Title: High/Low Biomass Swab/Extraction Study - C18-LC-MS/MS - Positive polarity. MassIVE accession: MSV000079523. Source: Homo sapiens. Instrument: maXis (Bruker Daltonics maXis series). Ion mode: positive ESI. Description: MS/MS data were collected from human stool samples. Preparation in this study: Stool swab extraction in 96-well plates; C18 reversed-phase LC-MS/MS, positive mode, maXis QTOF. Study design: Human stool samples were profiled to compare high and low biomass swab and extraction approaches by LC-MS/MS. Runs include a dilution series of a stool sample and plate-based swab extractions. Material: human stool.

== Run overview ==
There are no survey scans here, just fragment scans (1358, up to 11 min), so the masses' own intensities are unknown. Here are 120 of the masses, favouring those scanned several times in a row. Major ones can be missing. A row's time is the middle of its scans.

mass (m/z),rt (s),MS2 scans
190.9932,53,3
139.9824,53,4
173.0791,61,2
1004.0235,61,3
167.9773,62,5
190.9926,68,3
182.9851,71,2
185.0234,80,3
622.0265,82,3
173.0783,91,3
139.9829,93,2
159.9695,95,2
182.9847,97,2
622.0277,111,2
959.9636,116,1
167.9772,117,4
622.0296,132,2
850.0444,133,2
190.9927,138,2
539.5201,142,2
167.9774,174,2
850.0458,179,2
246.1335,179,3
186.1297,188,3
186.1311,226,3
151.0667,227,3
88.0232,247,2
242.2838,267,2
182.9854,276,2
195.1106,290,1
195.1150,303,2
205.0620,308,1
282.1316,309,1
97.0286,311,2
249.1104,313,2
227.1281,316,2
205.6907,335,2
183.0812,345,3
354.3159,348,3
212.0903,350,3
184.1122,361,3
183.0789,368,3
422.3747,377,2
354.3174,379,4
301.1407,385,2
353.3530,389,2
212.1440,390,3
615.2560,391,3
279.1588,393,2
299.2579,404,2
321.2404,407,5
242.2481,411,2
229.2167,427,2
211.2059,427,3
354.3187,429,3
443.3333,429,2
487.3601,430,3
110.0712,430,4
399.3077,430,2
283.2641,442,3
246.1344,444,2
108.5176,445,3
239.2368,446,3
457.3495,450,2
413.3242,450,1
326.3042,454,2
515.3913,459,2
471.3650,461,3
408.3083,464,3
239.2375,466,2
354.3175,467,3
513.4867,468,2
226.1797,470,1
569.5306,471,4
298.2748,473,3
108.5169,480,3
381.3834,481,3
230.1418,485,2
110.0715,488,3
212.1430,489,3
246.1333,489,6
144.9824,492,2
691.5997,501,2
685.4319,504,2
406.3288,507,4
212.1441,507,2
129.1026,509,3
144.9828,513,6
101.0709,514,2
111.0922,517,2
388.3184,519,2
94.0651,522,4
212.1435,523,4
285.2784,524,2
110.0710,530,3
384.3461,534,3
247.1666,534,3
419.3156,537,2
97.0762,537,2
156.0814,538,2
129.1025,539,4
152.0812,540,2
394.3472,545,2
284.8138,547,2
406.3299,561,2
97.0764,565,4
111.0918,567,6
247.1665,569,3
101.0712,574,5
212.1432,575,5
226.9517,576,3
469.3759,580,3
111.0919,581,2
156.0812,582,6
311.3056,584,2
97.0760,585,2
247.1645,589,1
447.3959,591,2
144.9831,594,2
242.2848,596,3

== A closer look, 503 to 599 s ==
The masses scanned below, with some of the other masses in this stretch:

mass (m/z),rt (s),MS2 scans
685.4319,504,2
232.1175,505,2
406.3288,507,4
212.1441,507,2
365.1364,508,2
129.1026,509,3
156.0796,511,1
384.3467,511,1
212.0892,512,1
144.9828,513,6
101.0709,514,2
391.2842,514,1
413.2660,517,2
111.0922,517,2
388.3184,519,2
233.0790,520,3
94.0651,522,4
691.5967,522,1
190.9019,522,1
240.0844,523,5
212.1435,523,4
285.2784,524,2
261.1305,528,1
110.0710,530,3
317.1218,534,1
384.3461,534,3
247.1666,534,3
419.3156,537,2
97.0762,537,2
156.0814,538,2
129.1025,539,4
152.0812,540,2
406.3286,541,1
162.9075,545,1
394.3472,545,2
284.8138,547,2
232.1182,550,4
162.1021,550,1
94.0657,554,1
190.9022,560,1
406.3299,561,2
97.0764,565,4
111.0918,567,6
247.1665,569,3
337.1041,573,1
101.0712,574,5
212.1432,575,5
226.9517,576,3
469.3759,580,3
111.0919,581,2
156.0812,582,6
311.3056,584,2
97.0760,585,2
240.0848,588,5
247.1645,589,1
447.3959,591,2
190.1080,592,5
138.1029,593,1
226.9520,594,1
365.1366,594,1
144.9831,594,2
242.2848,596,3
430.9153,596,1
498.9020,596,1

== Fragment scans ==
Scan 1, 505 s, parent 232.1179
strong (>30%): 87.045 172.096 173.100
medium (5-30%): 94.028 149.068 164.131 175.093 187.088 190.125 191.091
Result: Tentative composition C10H18NO5+. This ion alone may not settle the call.

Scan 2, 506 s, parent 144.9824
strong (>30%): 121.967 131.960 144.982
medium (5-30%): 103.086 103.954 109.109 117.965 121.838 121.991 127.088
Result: Reads as inorganic or metal-containing ion. Confidence 0.80.

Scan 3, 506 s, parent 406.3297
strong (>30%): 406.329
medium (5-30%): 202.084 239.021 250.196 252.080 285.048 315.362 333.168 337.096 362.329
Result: Tentative composition C23H45NNaO3+. This ion alone may not settle the call. Some main peaks are unassigned, so the spectrum may be mixed.

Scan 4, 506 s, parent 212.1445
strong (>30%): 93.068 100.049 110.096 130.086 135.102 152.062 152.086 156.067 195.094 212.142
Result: No confident formula. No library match.

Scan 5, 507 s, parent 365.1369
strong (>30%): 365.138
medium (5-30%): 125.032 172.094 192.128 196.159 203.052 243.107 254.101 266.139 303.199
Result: Composition C20H22NaO5+; not identified further. This ion alone may not settle the call.

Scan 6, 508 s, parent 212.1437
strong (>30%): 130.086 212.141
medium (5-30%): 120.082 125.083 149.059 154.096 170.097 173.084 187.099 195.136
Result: Neutral losses: C3H6 to 170.097. Fragments with one fitting formula: 170.097 C12H12N+. No confident formula. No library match.

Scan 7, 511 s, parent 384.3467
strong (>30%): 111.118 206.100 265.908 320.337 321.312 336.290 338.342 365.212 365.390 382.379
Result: Tentative composition C23H46NO3+. Some main peaks are unassigned, so the spectrum may be mixed.

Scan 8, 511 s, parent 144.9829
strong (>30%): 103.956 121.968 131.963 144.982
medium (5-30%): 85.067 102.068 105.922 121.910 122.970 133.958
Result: Reads as iron adduct ion (FeC3H7NO2+). This scan alone may not settle the call. Confidence 0.93.

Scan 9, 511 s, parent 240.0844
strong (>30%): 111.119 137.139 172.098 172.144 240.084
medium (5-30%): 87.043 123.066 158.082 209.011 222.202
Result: Tentative composition C9H15NNaO5+. This ion alone may not settle the call.

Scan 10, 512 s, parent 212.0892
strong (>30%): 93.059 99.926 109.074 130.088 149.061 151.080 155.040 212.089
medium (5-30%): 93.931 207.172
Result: Composition C8H15NNaO4+; not identified further. This ion alone may not settle the call.

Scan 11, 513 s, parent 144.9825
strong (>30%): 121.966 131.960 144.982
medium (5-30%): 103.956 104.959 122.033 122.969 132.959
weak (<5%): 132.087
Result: Reads as inorganic or metal-containing ion. Confidence 0.80.

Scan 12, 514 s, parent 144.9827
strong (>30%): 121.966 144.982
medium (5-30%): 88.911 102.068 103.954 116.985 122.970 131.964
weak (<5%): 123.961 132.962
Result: Reads as inorganic or metal-containing ion. Confidence 0.80.

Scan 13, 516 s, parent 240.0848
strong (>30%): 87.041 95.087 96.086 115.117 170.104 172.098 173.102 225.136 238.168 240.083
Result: Tentative composition C9H15NNaO5+. This ion alone may not settle the call.

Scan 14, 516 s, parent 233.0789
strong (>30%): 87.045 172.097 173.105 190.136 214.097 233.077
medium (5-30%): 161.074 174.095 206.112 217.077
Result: Fragments with one fitting formula: 87.045 C4H7O2+. No confident formula. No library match.

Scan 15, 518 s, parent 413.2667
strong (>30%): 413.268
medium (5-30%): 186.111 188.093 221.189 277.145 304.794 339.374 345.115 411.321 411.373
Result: Composition C24H38NaO4+; not identified further. This ion alone may not settle the call. Some main peaks are unassigned, so the spectrum may be mixed.

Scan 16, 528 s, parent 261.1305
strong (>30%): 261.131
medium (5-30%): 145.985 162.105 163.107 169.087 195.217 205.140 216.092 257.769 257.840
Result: No confident formula. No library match.

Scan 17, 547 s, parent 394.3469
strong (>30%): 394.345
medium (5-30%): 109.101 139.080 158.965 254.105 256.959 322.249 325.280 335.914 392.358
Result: Tentative composition C28H44N+. The call may need more than this one scan.

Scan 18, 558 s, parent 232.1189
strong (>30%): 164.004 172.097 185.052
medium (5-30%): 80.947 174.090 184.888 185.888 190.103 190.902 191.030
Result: Tentative composition C10H18NO5+. This scan alone may not settle the call. Some main peaks are unassigned, so the spectrum may be mixed.

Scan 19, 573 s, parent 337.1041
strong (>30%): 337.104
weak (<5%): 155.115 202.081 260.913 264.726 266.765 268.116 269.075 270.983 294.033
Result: Tentative composition C18H18NaO5+. This ion alone may not settle the call.

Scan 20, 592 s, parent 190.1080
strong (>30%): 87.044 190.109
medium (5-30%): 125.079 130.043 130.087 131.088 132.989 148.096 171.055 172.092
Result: Tentative composition C8H16NO4+.

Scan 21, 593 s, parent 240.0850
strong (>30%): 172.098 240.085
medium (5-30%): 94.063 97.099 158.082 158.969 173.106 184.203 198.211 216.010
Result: Tentative composition C9H15NNaO5+. This ion alone may not settle the call. Confidence 0.59.
Peak formulas, by exact mass:
  m/z 94.063 C4H9NNa+
  m/z 158.082 C7H12NO3+ loss of C2H3NaO2
  m/z 172.098 C8H14NO3+ loss of CHNaO2
  m/z 240.085 C9H15NNaO5+ precursor

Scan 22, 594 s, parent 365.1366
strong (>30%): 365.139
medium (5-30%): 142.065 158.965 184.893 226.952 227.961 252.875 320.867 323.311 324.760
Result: Tentative composition C20H22NaO5+. This ion alone may not settle the call.

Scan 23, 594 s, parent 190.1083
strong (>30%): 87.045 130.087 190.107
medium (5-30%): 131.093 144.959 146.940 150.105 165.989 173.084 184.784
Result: Tentative composition C8H16NO4+.

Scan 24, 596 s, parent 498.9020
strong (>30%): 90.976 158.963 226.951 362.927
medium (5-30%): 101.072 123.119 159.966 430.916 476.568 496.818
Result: Fragments with one fitting formula: 101.072 C4H9N2O+. No confident formula. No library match.

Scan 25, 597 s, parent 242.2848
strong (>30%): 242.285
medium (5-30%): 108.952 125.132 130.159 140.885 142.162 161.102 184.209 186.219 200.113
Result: Tentative composition C16H36N+.

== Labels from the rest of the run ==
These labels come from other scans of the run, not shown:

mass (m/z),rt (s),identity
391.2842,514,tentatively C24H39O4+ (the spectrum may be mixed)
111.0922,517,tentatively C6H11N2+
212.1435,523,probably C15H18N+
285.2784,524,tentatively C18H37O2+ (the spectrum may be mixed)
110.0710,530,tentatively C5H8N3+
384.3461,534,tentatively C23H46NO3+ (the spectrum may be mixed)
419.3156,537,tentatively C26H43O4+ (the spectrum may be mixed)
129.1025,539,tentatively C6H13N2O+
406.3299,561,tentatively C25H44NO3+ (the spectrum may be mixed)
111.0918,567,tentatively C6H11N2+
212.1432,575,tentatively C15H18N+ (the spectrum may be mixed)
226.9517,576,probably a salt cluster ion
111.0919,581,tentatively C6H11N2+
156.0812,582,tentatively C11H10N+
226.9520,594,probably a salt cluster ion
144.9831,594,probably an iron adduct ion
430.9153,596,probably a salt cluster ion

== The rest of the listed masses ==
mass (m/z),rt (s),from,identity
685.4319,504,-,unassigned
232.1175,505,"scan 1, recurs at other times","tentatively C10H18NO5+ (perhaps background, or a peak's tail)"
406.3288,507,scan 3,tentatively C23H45NNaO3+ (the spectrum may be mixed)
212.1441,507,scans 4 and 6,unassigned
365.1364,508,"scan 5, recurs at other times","probably C20H22NaO5+ (perhaps background, or a peak's tail)"
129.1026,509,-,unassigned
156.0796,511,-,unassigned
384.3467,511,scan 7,tentatively C23H46NO3+ (the spectrum may be mixed)
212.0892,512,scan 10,probably C8H15NNaO4+
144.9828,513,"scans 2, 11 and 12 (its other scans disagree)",probably an inorganic or metal-containing ion
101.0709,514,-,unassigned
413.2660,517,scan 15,probably C24H38NaO4+ (the spectrum may be mixed)
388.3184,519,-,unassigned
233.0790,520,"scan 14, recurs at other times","unassigned (perhaps background, or a peak's tail)"
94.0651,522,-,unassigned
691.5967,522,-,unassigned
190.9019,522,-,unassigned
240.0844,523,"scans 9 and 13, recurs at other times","tentatively C9H15NNaO5+ (perhaps background, or a peak's tail)"
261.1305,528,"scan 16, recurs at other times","unassigned (perhaps background, or a peak's tail)"
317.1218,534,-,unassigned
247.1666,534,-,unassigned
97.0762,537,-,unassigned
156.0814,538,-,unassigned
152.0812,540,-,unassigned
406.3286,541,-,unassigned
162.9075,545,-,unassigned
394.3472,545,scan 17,tentatively C28H44N+
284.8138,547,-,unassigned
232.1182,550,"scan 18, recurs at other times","tentatively C10H18NO5+ (the spectrum may be mixed) (perhaps background, or a peak's tail)"
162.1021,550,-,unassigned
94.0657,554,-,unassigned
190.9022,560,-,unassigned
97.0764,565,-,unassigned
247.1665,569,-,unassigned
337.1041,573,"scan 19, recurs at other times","tentatively C18H18NaO5+ (perhaps background, or a peak's tail)"
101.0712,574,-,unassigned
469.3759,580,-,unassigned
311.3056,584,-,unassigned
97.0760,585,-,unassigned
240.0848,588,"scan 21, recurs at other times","tentatively C9H15NNaO5+ (perhaps background, or a peak's tail)"
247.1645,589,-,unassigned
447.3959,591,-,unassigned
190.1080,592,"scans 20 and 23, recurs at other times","tentatively C8H16NO4+ (perhaps background, or a peak's tail)"
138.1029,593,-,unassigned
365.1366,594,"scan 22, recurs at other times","tentatively C20H22NaO5+ (perhaps background, or a peak's tail)"
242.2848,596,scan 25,tentatively C16H36N+
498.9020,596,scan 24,unassigned